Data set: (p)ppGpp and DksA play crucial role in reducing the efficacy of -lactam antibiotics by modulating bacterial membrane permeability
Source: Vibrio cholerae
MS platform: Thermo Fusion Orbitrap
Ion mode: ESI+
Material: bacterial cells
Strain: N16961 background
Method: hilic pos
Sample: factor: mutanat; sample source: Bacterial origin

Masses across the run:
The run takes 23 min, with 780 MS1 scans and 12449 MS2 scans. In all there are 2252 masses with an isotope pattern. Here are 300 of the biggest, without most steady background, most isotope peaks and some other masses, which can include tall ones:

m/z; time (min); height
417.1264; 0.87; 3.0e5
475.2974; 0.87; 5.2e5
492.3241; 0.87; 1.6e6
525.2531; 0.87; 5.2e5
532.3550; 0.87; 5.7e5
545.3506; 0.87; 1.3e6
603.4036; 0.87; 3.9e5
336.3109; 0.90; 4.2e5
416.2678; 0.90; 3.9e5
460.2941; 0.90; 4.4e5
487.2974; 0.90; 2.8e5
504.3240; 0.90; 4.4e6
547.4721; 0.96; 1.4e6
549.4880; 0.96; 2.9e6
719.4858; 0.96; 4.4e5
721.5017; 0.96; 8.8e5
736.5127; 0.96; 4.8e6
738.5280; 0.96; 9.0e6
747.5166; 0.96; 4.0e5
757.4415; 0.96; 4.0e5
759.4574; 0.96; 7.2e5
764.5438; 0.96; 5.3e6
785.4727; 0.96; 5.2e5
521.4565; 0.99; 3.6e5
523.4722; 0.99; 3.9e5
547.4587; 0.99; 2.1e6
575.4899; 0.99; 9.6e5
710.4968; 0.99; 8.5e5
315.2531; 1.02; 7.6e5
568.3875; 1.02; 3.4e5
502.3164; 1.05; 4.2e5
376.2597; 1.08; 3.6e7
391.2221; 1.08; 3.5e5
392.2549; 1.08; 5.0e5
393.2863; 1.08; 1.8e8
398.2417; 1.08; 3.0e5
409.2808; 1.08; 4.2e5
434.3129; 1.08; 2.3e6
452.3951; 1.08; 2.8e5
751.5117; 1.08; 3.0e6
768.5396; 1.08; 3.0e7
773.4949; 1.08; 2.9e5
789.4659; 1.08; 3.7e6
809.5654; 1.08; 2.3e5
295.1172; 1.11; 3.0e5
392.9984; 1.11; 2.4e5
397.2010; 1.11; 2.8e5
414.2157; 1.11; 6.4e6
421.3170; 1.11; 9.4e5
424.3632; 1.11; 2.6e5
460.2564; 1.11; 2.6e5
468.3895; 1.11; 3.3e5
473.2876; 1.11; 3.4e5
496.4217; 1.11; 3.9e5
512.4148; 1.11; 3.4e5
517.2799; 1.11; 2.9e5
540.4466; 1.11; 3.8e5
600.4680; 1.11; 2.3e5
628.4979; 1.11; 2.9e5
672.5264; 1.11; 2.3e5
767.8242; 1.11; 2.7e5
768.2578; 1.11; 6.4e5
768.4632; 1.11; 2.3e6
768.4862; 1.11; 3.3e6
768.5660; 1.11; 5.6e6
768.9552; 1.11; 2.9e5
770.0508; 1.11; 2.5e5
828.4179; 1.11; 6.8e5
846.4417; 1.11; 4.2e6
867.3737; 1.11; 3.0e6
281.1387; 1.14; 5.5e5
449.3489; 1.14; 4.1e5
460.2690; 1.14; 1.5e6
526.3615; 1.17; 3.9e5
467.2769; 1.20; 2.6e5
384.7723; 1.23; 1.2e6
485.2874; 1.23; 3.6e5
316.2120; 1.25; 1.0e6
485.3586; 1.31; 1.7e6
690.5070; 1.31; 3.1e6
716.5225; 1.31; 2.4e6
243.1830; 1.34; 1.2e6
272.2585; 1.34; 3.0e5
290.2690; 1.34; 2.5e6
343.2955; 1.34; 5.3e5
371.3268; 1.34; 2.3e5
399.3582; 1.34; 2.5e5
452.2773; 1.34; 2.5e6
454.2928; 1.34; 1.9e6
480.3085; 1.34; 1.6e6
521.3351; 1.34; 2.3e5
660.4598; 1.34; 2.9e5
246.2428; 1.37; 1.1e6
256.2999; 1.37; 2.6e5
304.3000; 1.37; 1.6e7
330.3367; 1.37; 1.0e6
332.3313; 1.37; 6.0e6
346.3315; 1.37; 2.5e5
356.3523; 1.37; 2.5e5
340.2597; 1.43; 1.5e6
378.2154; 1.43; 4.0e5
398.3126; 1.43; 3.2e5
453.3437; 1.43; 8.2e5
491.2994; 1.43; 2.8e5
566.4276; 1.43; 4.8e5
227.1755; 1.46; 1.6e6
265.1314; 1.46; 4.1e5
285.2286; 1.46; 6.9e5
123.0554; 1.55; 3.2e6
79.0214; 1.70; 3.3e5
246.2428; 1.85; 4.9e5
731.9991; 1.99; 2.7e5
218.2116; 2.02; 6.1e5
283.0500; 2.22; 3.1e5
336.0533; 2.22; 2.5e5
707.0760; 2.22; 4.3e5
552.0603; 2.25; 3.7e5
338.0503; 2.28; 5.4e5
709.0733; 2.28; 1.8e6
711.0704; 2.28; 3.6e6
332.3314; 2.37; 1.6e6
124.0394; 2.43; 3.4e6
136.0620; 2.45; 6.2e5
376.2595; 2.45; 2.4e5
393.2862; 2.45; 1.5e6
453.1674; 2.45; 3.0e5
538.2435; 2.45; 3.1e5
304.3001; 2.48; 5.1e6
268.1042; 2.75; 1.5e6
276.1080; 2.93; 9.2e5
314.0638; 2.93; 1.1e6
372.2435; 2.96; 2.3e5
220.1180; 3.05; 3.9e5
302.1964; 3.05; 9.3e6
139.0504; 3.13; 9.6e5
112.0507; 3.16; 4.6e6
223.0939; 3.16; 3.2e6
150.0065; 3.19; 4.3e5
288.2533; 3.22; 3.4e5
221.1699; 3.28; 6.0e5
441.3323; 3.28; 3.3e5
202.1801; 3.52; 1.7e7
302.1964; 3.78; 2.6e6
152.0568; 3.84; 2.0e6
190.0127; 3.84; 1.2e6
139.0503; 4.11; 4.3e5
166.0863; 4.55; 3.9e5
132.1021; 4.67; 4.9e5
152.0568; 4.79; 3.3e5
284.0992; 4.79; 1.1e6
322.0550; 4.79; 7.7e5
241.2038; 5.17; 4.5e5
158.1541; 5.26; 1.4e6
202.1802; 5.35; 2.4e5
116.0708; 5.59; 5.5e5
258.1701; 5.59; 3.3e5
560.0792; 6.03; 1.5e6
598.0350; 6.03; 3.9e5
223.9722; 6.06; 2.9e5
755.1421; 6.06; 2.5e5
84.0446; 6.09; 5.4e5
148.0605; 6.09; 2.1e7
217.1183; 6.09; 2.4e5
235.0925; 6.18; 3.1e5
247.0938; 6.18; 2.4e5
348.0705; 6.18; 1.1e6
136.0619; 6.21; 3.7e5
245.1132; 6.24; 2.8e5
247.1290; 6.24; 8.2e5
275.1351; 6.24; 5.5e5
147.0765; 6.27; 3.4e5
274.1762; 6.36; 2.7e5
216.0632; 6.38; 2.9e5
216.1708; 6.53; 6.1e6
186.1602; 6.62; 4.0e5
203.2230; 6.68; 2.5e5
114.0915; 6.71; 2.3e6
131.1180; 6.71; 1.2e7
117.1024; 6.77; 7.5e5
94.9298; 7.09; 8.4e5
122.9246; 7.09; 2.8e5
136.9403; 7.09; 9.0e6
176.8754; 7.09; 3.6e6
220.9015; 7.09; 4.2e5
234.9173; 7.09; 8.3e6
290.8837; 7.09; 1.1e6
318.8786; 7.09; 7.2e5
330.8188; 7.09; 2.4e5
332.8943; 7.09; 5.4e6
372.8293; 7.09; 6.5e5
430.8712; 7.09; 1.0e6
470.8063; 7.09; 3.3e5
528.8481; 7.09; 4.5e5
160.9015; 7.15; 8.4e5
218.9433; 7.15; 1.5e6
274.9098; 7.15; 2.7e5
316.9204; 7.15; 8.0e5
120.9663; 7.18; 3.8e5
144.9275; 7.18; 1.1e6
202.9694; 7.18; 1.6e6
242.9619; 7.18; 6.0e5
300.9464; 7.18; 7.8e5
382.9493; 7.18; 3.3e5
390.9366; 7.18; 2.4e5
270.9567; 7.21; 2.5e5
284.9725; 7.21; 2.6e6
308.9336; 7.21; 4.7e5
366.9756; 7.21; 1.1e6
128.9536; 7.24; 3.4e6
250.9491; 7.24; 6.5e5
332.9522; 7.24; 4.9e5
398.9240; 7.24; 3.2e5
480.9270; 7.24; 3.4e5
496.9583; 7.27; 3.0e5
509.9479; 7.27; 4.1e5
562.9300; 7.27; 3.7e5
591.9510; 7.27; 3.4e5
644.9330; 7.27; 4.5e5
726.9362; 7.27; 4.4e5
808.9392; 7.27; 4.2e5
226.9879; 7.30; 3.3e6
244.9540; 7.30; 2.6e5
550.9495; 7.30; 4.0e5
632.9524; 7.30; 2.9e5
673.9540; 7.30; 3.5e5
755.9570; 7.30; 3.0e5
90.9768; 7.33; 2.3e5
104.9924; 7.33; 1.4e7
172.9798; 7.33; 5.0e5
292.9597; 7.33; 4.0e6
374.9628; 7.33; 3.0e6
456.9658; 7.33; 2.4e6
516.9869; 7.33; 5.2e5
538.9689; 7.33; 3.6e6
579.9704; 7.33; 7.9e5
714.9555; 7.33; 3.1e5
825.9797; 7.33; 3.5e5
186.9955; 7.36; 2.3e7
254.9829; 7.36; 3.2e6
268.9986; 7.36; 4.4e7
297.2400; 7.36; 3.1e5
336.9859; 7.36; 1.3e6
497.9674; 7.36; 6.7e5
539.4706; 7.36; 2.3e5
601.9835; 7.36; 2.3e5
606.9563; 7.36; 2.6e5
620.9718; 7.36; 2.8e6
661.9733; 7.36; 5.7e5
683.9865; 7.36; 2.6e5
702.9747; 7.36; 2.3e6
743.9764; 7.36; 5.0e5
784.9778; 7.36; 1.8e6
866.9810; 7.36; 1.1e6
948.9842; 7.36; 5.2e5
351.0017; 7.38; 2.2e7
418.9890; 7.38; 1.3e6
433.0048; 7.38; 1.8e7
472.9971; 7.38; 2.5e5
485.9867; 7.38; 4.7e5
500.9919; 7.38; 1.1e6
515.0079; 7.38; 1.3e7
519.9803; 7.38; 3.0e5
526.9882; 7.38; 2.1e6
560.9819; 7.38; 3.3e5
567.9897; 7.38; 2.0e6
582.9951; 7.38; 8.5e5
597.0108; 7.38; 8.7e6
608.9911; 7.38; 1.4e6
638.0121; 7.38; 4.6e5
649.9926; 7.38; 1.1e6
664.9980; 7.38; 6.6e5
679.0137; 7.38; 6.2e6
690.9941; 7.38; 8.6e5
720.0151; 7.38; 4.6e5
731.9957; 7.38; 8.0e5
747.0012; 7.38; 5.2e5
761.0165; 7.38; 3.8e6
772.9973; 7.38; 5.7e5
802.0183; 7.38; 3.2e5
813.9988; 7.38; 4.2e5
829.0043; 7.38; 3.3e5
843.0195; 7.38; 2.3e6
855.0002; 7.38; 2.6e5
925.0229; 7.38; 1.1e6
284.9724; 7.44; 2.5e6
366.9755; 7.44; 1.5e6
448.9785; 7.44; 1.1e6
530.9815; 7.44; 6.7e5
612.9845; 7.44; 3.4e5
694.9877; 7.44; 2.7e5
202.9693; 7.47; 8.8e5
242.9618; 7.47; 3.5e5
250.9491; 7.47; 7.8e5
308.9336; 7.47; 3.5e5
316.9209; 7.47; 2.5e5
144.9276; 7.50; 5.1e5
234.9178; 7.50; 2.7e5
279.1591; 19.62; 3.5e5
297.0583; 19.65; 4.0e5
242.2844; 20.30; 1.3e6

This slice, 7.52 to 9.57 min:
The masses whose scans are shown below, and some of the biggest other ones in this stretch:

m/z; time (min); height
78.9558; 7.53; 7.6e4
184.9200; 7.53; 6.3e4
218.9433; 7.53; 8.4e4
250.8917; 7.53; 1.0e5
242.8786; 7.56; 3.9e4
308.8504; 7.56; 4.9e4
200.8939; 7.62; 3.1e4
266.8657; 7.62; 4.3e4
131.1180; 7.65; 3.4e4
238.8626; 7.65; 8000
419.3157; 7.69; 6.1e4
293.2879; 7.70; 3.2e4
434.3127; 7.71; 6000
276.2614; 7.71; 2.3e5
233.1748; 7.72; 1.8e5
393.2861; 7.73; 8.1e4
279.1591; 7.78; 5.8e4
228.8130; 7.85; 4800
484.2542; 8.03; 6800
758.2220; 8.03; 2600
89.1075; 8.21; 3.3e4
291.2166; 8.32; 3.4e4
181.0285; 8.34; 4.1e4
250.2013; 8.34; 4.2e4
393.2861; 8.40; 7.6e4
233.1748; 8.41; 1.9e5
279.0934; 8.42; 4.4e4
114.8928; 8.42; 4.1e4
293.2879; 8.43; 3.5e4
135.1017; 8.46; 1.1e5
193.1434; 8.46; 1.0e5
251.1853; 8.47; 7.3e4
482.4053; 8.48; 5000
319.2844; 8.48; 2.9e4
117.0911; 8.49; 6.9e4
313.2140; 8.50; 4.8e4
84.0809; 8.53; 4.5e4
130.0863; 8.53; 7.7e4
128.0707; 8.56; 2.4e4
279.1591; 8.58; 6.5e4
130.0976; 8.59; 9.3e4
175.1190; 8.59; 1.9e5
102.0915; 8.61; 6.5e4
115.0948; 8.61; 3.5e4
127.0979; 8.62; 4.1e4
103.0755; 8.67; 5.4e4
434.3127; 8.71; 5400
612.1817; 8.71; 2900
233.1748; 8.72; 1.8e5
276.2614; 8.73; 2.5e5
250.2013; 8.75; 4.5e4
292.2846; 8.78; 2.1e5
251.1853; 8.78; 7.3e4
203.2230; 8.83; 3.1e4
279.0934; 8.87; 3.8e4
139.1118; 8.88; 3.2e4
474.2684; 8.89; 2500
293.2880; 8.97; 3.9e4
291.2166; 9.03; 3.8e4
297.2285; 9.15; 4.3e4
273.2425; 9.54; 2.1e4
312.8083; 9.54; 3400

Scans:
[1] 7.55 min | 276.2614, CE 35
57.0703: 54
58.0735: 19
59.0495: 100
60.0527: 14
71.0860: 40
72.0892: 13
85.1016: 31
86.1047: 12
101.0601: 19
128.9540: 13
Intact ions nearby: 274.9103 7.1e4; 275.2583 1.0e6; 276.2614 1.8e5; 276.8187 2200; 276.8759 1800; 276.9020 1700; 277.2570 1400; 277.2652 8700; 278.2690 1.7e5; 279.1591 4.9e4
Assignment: Ion C16H35O3+, likely [M+H]+ of C16H34O3; structure open. What was isolated is the M+1 isotope of that ion.

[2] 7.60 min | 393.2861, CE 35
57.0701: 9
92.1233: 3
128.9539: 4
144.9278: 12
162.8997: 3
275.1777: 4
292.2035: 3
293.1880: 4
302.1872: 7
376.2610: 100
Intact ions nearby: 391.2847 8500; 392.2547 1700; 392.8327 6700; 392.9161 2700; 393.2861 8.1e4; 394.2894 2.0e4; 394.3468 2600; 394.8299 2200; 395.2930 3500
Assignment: Ion C21H37N4O3+, likely [M+NH4]+ of C21H33N3O3; structure open. Likely class: Benzene and substituted derivatives.
Possible structures for C21H33N3O3 [M+NH4]+ (probability): CC(C)(C)C(=O)Nc1cc(NC(=O)C(C)(C)C)cc(NC(=O)C(C)(C)C)c1, p=0.35; other, p=0.65
Peak formulas, by exact mass: 57.0701 = C4H9+; 275.1777 = C16H23N2O2+ loss of C5H14N2O; 293.1880 = C16H25N2O3+ loss of C5H12N2; 376.2610 = C21H34N3O3+ loss of NH3

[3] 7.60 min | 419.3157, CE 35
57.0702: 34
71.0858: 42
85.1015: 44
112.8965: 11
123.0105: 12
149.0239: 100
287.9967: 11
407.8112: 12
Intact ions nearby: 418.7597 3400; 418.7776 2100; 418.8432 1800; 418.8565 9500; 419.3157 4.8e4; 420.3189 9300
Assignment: Ranked ion formulas (unconfirmed): C26H43O4+ 0.80. Top candidate: [M+H]+ of C26H42O4. Assuming C26H43O4+: fragments: 149.0239 C8H5O3+, 85.1015 C6H13+, 71.0858 C5H11+, 57.0702 C4H9+. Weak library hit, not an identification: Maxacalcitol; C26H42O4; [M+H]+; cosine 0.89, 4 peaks.

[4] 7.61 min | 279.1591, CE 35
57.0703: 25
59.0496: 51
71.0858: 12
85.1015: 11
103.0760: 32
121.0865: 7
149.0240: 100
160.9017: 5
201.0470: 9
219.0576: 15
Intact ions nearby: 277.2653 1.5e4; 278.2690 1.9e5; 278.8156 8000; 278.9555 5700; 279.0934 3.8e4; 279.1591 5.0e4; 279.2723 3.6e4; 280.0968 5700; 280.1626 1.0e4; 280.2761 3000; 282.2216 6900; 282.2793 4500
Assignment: Ion C16H23O4+, likely [M+H]+ of C16H22O4; structure open. The spectrum may be mixed.
Possible structures for C16H22O4 [M+H]+ (probability): Dibutyl phthalate, CCCCOC(=O)c1ccccc1C(=O)OCCCC, p=0.34; Octyl hydrogen phthalate, CCCCCCCCOC(=O)c1ccccc1C(=O)O, p=0.10; Diisobutyl phthalate, CC(C)COC(=O)c1ccccc1C(=O)OCC(C)C, p=0.07; other, p=0.49
Peak formulas, by exact mass: 57.0703 = C4H9+; 59.0496 = C3H7O+; 71.0858 = C5H11+; 85.1015 = C6H13+ loss of C10H10O4; 103.0760 = C5H11O2+ loss of C11H12O2; 121.0865 = C5H13O3+ loss of C11H10O; 149.0240 = C8H5O3+ loss of C8H18O

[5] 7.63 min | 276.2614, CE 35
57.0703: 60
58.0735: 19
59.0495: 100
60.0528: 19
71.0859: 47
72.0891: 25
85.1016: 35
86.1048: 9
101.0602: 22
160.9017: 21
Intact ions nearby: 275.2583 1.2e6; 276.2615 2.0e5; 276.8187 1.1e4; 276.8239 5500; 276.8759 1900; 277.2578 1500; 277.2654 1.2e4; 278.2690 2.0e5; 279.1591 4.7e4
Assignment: Ion C16H35O3+, likely [M+H]+ of C16H34O3; structure open. What was isolated is the M+1 isotope of that ion.

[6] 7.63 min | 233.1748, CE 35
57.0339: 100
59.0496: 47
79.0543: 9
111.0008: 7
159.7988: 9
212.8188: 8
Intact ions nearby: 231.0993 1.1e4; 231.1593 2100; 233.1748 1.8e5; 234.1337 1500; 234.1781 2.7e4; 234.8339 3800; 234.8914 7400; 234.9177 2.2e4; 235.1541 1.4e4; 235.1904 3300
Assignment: Ion C12H25O4+, likely [M+H]+ of C12H24O4; structure open.
Peak formulas, by exact mass: 57.0339 = C3H5O+ loss of C9H20O3; 59.0496 = C3H7O+ loss of C9H18O3; 79.0543 = C6H7+

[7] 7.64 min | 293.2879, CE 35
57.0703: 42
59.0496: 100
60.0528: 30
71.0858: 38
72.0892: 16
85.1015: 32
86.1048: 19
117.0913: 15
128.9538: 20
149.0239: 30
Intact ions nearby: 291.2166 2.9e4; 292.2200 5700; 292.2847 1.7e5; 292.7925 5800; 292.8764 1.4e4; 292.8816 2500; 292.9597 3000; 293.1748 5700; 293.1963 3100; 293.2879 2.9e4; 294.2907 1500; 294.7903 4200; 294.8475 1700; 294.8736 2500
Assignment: Ion C16H38NO3+, likely [M+NH4]+ of C16H34O3; structure open. What was isolated is the M+1 isotope of that ion. The spectrum may be mixed.

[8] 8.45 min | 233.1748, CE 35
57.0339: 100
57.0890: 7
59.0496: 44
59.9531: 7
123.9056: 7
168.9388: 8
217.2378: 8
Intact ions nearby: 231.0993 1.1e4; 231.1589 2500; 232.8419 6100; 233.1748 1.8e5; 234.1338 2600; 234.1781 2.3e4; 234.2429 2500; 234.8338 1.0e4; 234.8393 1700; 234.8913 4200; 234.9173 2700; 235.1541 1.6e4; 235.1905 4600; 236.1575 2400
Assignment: Tentative composition C12H25O4+.
Peak formulas, by exact mass: 57.0339 = C3H5O+ loss of C9H20O3; 59.0496 = C3H7O+ loss of C9H18O3

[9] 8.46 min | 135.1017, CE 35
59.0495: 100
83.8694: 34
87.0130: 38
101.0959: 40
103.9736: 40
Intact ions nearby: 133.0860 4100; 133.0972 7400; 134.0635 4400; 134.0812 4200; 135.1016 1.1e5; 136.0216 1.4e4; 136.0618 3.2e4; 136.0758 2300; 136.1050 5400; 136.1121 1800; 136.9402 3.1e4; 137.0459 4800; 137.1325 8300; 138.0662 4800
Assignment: Ion C6H15O3+, likely [M+H]+ of C6H14O3; structure open.

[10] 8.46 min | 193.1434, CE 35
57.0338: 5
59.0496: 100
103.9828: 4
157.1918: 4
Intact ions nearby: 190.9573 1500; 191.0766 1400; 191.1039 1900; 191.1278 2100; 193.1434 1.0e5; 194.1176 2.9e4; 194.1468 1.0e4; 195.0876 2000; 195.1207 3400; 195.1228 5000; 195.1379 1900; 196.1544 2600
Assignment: Ion C9H21O4+, likely [M+H]+ of C9H20O4; structure open.
Peak formulas, by exact mass: 57.0338 = C3H5O+; 59.0496 = C3H7O+ loss of C6H14O3

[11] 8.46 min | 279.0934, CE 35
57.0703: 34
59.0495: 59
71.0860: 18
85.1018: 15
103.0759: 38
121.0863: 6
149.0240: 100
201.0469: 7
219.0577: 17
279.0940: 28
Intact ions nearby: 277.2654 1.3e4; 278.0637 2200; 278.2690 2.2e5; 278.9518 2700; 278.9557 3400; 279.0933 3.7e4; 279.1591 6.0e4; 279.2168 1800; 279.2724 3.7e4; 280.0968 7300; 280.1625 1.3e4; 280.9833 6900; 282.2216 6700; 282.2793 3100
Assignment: Tentative composition C18H16OP+. The spectrum may be mixed.

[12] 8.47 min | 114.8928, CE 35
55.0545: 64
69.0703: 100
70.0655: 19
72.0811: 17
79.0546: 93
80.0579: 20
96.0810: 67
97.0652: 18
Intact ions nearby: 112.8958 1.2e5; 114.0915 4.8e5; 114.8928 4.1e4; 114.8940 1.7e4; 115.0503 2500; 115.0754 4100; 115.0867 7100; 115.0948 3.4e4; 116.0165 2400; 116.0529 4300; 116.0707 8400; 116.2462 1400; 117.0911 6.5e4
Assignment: Unassigned. The spectrum may be mixed.

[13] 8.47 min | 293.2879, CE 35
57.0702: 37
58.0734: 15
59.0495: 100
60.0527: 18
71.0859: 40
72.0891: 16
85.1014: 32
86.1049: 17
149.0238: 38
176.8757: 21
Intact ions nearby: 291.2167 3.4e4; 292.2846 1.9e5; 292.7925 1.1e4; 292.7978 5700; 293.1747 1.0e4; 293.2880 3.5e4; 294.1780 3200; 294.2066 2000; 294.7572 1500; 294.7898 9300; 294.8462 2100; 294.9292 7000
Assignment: Ion C16H38NO3+, likely [M+NH4]+ of C16H34O3; structure open. What was isolated is the M+1 isotope of that ion.

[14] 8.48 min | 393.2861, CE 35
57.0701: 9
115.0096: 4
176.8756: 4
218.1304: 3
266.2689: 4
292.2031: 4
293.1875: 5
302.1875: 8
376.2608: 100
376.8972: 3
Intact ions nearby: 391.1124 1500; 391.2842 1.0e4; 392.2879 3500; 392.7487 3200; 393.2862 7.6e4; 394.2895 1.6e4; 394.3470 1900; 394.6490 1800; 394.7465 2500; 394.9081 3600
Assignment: Tentatively CC(C)(C)C(=O)Nc1cc(NC(=O)C(C)(C)C)cc(NC(=O)C(C)(C)C)c1 or a related isomer (C21H33N3O3, [M+NH4]+). Likely class: Benzene and substituted derivatives.
Possible structures for C21H33N3O3 [M+NH4]+ (probability): CC(C)(C)C(=O)Nc1cc(NC(=O)C(C)(C)C)cc(NC(=O)C(C)(C)C)c1, p=0.42; other, p=0.58
Peak formulas, by exact mass: 57.0701 = C4H9+; 292.2031 = C16H26N3O2+ loss of C5H11NO; 293.1875 = C16H25N2O3+ loss of C5H12N2; 376.2608 = C21H34N3O3+ loss of NH3

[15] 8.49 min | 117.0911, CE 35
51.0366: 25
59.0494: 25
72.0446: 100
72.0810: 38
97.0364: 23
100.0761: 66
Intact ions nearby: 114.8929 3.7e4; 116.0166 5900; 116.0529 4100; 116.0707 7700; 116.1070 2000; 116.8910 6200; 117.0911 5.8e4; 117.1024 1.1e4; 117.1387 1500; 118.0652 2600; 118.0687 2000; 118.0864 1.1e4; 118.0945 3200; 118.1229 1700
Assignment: Ion C6H13O2+, likely [M+H]+ of C6H12O2; structure open. Some main peaks are unassigned, so the spectrum may be mixed.

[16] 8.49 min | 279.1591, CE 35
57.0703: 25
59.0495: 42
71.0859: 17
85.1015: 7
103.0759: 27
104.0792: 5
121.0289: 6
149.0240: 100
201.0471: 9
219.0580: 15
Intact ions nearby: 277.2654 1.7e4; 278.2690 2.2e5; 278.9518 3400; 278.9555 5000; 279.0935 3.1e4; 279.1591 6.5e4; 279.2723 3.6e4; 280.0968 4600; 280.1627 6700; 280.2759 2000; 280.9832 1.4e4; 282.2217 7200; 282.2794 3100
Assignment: Ion C16H23O4+, likely [M+H]+ of C16H22O4; structure open. Likely class: Benzene and substituted derivatives. The spectrum may be mixed.
Possible structures for C16H22O4 [M+H]+ (probability): Diisobutyl phthalate, CC(C)COC(=O)c1ccccc1C(=O)OCC(C)C, p=0.16; Octyl hydrogen phthalate, CCCCCCCCOC(=O)c1ccccc1C(=O)O, p=0.07; Dibutyl phthalate, CCCCOC(=O)c1ccccc1C(=O)OCCCC, p=0.06; other, p=0.71
Peak formulas, by exact mass: 57.0703 = C4H9+; 59.0495 = C3H7O+; 71.0859 = C5H11+; 85.1015 = C6H13+ loss of C10H10O4; 103.0759 = C5H11O2+ loss of C11H12O2; 121.0289 = C7H5O2+ loss of C9H18O2; 149.0240 = C8H5O3+ loss of C8H18O

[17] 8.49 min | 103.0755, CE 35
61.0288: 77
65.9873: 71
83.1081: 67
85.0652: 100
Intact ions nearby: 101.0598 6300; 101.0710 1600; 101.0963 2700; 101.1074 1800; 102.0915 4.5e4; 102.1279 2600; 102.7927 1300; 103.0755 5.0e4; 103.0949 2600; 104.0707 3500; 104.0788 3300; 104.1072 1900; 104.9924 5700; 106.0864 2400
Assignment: Ion C5H11O2+, likely [M+H]+ of C5H10O2; structure open.
Possible structures for C5H10O2 [M+H]+ (probability): 2-methoxy-4-methyloxetane, COC1CC(C)O1, p=0.21; Isopropyl acetate, CC(=O)OC(C)C, p=0.10; Propyl acetate, CCCOC(C)=O, p=0.08; other, p=0.61
Peak formulas, by exact mass: 61.0288 = C2H5O2+ loss of C3H6; 85.0652 = C5H9O+ loss of H2O

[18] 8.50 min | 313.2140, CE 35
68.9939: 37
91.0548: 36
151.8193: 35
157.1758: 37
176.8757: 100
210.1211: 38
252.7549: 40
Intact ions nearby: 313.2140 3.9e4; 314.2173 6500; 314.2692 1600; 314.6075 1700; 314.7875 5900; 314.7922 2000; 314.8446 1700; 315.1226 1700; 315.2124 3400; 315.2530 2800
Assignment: Composition C16H34KO3+; not identified further. Another ion of the same compound would help confirm this. Some main peaks are unassigned, so the spectrum may be mixed.

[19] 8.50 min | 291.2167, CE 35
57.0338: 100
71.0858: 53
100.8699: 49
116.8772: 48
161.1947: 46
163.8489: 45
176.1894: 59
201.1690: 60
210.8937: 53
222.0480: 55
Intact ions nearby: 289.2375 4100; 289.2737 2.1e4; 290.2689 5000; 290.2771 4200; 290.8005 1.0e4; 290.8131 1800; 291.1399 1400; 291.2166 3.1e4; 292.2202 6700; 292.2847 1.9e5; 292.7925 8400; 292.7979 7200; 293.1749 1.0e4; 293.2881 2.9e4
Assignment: Tentative composition C15H31O5+. This scan alone may not settle the call. Some main peaks are unassigned, so the spectrum may be mixed.

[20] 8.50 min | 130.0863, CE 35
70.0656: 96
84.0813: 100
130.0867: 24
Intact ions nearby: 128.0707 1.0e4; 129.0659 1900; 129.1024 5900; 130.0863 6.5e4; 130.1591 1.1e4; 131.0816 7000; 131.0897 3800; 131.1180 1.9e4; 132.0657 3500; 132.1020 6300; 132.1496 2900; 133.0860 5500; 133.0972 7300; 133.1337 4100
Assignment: Ion C6H12NO2+, likely [M+H]+ of C6H11NO2; structure open.
Peak formulas, by exact mass: 70.0656 = C4H8N+ loss of C2H4O2; 84.0813 = C5H10N+ loss of CH2O2; 130.0867 = C6H12NO2+ (precursor)

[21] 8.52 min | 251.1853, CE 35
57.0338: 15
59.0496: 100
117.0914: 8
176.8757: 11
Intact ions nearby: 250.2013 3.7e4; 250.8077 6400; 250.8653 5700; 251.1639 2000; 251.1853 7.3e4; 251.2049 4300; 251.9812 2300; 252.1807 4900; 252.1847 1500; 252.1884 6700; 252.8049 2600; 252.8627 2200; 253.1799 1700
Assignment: Tentatively Tetrapropylene glycol, CC(O)COC(C)COC(C)COC(C)CO (C12H26O5, [M+H]+). Likely class: Organooxygen compounds.
Possible structures for C12H26O5 [M+H]+ (probability): Tetrapropylene glycol, CC(O)COC(C)COC(C)COC(C)CO, p=0.53; CC(O)COC(C)COCC(C)OCC(C)O, p=0.06; 1-[2-[2-(2-hydroxypropoxy)propoxy]propoxy]propan-2-ol, CC(O)COCC(C)OCC(C)OCC(C)O, p=0.05; CC(O)COCC(C)OC(C)COCC(C)O, p=0.05; 3-[3-[3-(3-hydroxypropoxy)propoxy]propoxy]propan-1-ol, OCCCOCCCOCCCOCCCO, p=0.05; other, p=0.26
Peak formulas, by exact mass: 57.0338 = C3H5O+; 59.0496 = C3H7O+ loss of C9H20O4; 117.0914 = C6H13O2+ loss of C6H14O3

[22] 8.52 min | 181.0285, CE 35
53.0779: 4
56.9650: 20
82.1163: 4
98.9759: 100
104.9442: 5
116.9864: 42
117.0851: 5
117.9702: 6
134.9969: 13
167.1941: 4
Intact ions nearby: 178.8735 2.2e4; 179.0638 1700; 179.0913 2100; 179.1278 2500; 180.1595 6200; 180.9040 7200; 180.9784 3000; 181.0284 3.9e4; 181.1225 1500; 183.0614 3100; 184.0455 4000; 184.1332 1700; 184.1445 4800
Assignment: Likely inorganic or metal-containing ion.

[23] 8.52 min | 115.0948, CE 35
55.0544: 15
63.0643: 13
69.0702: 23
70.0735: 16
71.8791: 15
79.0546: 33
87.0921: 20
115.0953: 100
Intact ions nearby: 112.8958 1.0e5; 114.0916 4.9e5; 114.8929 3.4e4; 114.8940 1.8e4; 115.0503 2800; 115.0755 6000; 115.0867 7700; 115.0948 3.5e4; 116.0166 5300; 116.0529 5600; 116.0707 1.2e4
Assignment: Composition C6H12NO+; not identified further. What was isolated is the M+1 isotope of that ion. The spectrum may be mixed.

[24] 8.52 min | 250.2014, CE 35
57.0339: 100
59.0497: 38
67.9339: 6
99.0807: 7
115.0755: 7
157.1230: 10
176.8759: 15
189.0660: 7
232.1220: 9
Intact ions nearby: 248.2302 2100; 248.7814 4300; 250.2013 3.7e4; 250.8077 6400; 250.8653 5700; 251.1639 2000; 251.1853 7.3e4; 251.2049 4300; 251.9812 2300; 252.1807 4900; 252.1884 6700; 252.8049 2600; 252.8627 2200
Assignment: Tentative composition C12H28NO4+.
Possible structures for C12H24O4 [M+NH4]+ (probability): C=CCOCC(C)OCC(C)OCC(C)O, p=0.31; 2-[2-(2-prop-2-enoxypropoxy)propoxy]propan-1-ol, C=CCOC(C)COC(C)COC(C)CO, p=0.05; other, p=0.64
Peak formulas, by exact mass: 57.0339 = C3H5O+; 59.0497 = C3H7O+ loss of C9H21NO3; 99.0807 = C6H11O+; 115.0755 = C6H11O2+; 157.1230 = C9H17O2+

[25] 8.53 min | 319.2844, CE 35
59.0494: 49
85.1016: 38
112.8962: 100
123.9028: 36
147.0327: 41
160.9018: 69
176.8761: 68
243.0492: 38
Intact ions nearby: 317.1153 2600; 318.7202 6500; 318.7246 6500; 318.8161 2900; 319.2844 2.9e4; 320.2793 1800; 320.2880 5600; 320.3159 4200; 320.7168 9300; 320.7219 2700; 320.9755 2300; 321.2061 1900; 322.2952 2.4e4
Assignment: Tentative composition C18H39O4+. Another ion of the same compound would help confirm this. Some main peaks are unassigned, so the spectrum may be mixed.

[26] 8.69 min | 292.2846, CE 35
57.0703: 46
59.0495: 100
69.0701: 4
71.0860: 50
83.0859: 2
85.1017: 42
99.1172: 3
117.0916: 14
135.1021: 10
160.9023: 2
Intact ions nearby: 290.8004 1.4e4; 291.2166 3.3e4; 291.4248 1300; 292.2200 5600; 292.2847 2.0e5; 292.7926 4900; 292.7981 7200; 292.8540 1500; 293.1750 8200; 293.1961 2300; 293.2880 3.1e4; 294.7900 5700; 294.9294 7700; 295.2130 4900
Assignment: Ion C16H38NO3+, likely [M+NH4]+ of C16H34O3; structure open.
Peak formulas, by exact mass: 57.0703 = C4H9+; 59.0495 = C3H7O+; 71.0860 = C5H11+; 85.1017 = C6H13+; 117.0916 = C6H13O2+; 135.1021 = C6H15O3+ loss of C10H23N

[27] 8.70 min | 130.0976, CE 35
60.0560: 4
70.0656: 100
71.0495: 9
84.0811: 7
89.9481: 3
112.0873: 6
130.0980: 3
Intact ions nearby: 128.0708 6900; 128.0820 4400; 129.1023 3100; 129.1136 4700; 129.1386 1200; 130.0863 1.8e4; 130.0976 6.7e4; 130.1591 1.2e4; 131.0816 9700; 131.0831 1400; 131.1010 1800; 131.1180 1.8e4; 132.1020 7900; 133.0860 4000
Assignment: Composition C5H12N3O+; not identified further. Possibly formed in the source.
Peak formulas, by exact mass: 70.0656 = C4H8N+ loss of CH4N2O; 71.0495 = C4H7O+ loss of CH5N3; 112.0873 = C5H10N3+ loss of H2O; 130.0980 = C5H12N3O+ (precursor)

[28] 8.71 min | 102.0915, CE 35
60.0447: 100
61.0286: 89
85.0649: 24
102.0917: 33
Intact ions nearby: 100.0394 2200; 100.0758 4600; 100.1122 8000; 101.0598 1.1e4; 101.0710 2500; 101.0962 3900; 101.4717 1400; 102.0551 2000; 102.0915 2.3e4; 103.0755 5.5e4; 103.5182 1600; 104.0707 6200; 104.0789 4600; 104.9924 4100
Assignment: Composition C5H12NO+; not identified further.
Peak formulas, by exact mass: 60.0447 = C2H6NO+ loss of C3H6; 85.0649 = C5H9O+ loss of NH3; 102.0917 = C5H12NO+ (precursor)

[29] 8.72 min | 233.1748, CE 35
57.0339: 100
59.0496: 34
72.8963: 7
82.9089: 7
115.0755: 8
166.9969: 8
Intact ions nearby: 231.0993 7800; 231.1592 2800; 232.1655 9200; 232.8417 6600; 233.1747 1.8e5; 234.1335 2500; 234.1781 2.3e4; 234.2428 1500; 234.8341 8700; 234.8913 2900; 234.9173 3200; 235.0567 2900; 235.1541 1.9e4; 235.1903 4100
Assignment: Composition C12H25O4+; not identified further.
Possible structures (probability): C=CCOCC(C)OCC(C)OCC(C)O as [M+H]+, p=0.05; Tetrapropylene glycol, CC(O)COC(C)COC(C)COC(C)CO as [M+H-H2O]+, p=0.05; other, p=0.90
Peak formulas, by exact mass: 57.0339 = C3H5O+ loss of C9H20O3; 59.0496 = C3H7O+ loss of C9H18O3; 115.0755 = C6H11O2+ loss of C6H14O2

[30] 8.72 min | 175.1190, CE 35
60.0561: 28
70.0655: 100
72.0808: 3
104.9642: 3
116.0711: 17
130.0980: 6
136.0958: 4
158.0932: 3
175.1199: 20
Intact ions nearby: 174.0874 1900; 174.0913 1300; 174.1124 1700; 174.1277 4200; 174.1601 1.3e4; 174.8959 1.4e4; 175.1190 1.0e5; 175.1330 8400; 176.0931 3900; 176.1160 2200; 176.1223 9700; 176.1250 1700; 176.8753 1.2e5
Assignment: [M+H]+, C6H14N4O2, N=C(N)NCCCC(N)C(=O)O, Arginine [level 2].
Peak formulas, by exact mass: 70.0655 = C4H8N+ loss of C2H7N3O2; 72.0808 = C4H10N+ loss of C2H5N3O2; 116.0711 = C5H10NO2+ (*CCCC(N)C(=O)O); 130.0980 = C5H12N3O+ loss of CH3NO; 158.0932 = C6H12N3O2+ loss of NH3; 175.1199 = C6H15N4O2+ (precursor)

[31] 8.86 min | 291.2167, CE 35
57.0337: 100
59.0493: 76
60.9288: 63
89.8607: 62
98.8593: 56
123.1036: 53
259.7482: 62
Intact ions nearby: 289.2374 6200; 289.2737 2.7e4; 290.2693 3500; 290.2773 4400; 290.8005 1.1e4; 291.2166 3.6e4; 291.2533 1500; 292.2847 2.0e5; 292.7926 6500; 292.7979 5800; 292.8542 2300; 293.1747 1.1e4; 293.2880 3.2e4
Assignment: Tentative composition C15H31O5+. Some main peaks are unassigned, so the spectrum may be mixed.

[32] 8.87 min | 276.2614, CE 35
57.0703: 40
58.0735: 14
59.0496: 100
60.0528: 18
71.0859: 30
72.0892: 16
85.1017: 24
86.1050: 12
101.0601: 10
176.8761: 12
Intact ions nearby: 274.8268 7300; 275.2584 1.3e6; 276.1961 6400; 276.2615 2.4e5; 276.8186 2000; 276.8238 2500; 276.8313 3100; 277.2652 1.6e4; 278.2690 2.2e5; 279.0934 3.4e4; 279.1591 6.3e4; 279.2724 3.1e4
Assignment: Ion C16H35O3+, likely [M+H]+ of C16H34O3; structure open. What was isolated is the M+1 isotope of that ion.

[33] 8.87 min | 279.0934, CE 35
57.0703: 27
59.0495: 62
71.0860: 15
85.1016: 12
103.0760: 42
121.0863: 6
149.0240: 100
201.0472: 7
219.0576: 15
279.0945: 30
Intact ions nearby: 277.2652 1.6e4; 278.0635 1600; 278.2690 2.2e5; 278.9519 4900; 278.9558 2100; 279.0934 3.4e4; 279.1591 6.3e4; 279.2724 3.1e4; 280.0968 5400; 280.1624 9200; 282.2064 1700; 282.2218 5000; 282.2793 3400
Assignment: Tentative composition C18H16OP+. Some main peaks are unassigned, so the spectrum may be mixed. The spectrum may be mixed.

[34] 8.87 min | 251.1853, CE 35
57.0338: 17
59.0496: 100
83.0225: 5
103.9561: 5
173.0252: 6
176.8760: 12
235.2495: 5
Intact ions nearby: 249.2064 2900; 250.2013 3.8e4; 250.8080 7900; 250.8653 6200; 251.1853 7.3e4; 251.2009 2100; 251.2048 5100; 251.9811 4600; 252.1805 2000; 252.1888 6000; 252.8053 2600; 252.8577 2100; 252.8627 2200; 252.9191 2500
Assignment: Tentatively Tetrapropylene glycol, CC(O)COC(C)COC(C)COC(C)CO (C12H26O5, [M+H]+). Likely class: Organooxygen compounds.
Possible structures for C12H26O5 [M+H]+ (probability): Tetrapropylene glycol, CC(O)COC(C)COC(C)COC(C)CO, p=0.52; CC(O)COC(C)COCC(C)OCC(C)O, p=0.06; 1-[2-[2-(2-hydroxypropoxy)propoxy]propoxy]propan-2-ol, CC(O)COCC(C)OCC(C)OCC(C)O, p=0.05; CC(O)COCC(C)OC(C)COCC(C)O, p=0.05; 3-[3-[3-(3-hydroxypropoxy)propoxy]propoxy]propan-1-ol, OCCCOCCCOCCCOCCCO, p=0.05; other, p=0.27
Peak formulas, by exact mass: 57.0338 = C3H5O+; 59.0496 = C3H7O+ loss of C9H20O4

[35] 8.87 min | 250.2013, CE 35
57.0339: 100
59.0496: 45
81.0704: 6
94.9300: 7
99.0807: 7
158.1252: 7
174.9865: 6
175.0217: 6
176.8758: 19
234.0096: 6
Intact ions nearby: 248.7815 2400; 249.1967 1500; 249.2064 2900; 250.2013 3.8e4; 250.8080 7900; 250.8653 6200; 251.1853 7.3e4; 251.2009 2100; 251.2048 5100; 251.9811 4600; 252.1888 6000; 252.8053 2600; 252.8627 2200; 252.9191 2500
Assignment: Ion C12H28NO4+, likely [M+NH4]+ of C12H24O4; structure open. This scan alone may not settle the call.
Possible structures for C12H24O4 [M+NH4]+ (probability): C=CCOCC(C)OCC(C)OCC(C)O, p=0.31; 2-[2-(2-prop-2-enoxypropoxy)propoxy]propan-1-ol, C=CCOC(C)COC(C)COC(C)CO, p=0.07; other, p=0.62
Peak formulas, by exact mass: 57.0339 = C3H5O+; 59.0496 = C3H7O+ loss of C9H21NO3; 81.0704 = C6H9+; 99.0807 = C6H11O+

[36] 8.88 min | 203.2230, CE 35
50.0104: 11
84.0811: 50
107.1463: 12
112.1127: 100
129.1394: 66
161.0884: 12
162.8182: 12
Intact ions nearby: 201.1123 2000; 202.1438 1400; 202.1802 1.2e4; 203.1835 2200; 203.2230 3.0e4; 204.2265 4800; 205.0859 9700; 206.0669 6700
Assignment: Composition C10H27N4+; not identified further. This scan alone may not settle the call. Some main peaks are unassigned, so the spectrum may be mixed.

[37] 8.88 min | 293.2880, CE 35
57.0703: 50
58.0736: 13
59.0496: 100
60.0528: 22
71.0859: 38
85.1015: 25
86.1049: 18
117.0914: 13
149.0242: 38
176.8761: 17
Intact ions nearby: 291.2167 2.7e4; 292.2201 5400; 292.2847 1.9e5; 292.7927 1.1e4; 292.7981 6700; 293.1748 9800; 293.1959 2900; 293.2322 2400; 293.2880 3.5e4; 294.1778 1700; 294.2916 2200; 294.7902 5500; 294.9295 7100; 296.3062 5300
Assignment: Ion C16H38NO3+, likely [M+NH4]+ of C16H34O3; structure open. What was isolated is the M+1 isotope of that ion.

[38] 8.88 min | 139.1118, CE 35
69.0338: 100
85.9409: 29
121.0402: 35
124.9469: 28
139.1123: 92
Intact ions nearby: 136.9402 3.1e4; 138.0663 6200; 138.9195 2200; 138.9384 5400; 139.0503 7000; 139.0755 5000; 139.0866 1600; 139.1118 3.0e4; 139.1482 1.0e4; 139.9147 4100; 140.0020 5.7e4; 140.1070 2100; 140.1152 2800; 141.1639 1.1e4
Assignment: Tentative composition C9H15O+. The spectrum may be mixed.
Possible structures for C9H14O [M+H]+ (probability): Isophorone, CC1=CC(=O)CC(C)(C)C1, p=0.10; other, p=0.90
Peak formulas, by exact mass: 69.0338 = C4H5O+ loss of C5H10; 139.1123 = C9H15O+ (precursor)

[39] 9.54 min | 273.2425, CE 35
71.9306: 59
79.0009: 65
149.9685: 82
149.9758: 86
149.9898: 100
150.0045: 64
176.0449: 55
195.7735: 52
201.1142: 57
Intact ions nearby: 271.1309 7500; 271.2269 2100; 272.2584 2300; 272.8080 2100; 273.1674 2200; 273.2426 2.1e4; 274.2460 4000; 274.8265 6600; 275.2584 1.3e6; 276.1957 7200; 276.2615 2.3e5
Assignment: Tentative composition C16H33O3+. Some main peaks are unassigned, so the spectrum may be mixed.

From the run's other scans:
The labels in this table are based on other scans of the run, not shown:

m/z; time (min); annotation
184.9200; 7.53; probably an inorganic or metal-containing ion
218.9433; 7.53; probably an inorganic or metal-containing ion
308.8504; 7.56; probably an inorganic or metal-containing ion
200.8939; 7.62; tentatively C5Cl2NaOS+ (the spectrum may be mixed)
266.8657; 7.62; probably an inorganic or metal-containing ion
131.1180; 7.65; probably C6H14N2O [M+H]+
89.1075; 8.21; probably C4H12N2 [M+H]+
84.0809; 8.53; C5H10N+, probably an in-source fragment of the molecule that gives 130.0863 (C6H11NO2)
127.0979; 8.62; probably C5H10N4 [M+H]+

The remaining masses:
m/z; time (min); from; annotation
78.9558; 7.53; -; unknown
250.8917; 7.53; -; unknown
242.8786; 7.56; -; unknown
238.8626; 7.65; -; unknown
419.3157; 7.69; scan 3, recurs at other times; unknown (perhaps background, or a peak's tail)
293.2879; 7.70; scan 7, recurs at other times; perhaps an isotope peak of C16H38NO3+ (perhaps background, or a peak's tail)
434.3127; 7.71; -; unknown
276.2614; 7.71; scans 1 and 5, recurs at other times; perhaps an isotope peak of C16H35O3+ (perhaps background, or a peak's tail)
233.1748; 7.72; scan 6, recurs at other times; probably C12H24O4 [M+H]+ (perhaps background, or a peak's tail)
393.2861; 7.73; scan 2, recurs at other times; probably C21H33N3O3 [M+NH4]+ (perhaps background, or a peak's tail)
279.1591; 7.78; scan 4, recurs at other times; probably C16H22O4 [M+H]+ (the spectrum may be mixed) (perhaps background, or a peak's tail)
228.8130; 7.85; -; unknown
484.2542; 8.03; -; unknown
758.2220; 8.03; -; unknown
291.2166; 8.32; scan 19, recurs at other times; tentatively C15H31O5+ (the spectrum may be mixed) (perhaps background, or a peak's tail)
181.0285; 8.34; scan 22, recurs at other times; probably an inorganic or metal-containing ion (perhaps background, or a peak's tail)
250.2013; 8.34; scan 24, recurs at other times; tentatively C12H28NO4+ (perhaps background, or a peak's tail)
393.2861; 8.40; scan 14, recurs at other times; tentatively CC(C)(C)C(=O)Nc1cc(NC(=O)C(C)(C)C)cc(NC(=O)C(C)(C)C)c1 or an isomer, C21H33N3O3 [M+NH4]+, usually a lab contaminant (perhaps background, or a peak's tail)
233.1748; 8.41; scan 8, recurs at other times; tentatively C12H25O4+ (perhaps background, or a peak's tail)
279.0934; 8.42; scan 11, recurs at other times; tentatively C18H16OP+ (the spectrum may be mixed) (perhaps background, or a peak's tail)
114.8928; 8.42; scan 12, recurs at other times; unknown (perhaps background, or a peak's tail)
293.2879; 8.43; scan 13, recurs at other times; perhaps an isotope peak of C16H38NO3+ (perhaps background, or a peak's tail)
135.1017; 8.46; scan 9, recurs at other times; probably C6H14O3 [M+H]+ (perhaps background, or a peak's tail)
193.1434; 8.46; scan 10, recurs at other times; probably C9H20O4 [M+H]+ (perhaps background, or a peak's tail)
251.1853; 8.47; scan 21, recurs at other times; tentatively Tetrapropylene glycol, C12H26O5 [M+H]+, usually a lab contaminant (perhaps background, or a peak's tail)
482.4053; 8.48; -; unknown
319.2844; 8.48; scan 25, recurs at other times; tentatively C18H39O4+ (the spectrum may be mixed) (perhaps background, or a peak's tail)
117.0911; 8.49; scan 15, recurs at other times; probably C6H12O2 [M+H]+ (the spectrum may be mixed) (perhaps background, or a peak's tail)
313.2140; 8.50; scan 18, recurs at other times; probably C16H34KO3+ (the spectrum may be mixed) (perhaps background, or a peak's tail)
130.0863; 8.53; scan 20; probably C6H11NO2 [M+H]+
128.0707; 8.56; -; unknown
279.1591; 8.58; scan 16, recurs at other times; probably C16H22O4 [M+H]+ (the spectrum may be mixed) (perhaps background, or a peak's tail)
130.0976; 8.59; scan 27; C5H12N3O+
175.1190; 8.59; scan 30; putatively Arginine, C6H14N4O2 [M+H]+
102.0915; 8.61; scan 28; C5H12NO+
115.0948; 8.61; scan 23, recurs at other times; perhaps an isotope peak of C6H12NO+ (perhaps background, or a peak's tail)
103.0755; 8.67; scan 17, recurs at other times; probably C5H10O2 [M+H]+ (perhaps background, or a peak's tail)
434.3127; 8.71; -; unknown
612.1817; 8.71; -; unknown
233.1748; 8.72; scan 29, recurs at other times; C12H25O4+ (perhaps background, or a peak's tail)
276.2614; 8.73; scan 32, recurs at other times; perhaps an isotope peak of C16H35O3+ (perhaps background, or a peak's tail)
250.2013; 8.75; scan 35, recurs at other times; probably C12H24O4 [M+NH4]+ (perhaps background, or a peak's tail)
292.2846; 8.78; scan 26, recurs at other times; probably C16H34O3 [M+NH4]+ (perhaps background, or a peak's tail)
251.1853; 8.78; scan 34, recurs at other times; tentatively Tetrapropylene glycol, C12H26O5 [M+H]+, usually a lab contaminant (perhaps background, or a peak's tail)
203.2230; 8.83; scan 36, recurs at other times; probably C10H27N4+ (the spectrum may be mixed) (perhaps background, or a peak's tail)
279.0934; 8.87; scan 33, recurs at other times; tentatively C18H16OP+ (the spectrum may be mixed) (perhaps background, or a peak's tail)
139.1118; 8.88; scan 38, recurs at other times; tentatively C9H15O+ (the spectrum may be mixed) (perhaps background, or a peak's tail)
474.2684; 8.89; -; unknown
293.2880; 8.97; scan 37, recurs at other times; perhaps an isotope peak of C16H38NO3+ (perhaps background, or a peak's tail)
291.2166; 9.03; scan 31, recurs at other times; tentatively C15H31O5+ (the spectrum may be mixed) (perhaps background, or a peak's tail)
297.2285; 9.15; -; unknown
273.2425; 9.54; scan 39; tentatively C16H33O3+ (the spectrum may be mixed)
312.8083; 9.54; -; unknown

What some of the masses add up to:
- At 8.53 min, 2 masses probably come from one molecule, C6H11NO2: 130.0863 [M+H]+ and 84.0809 fragment.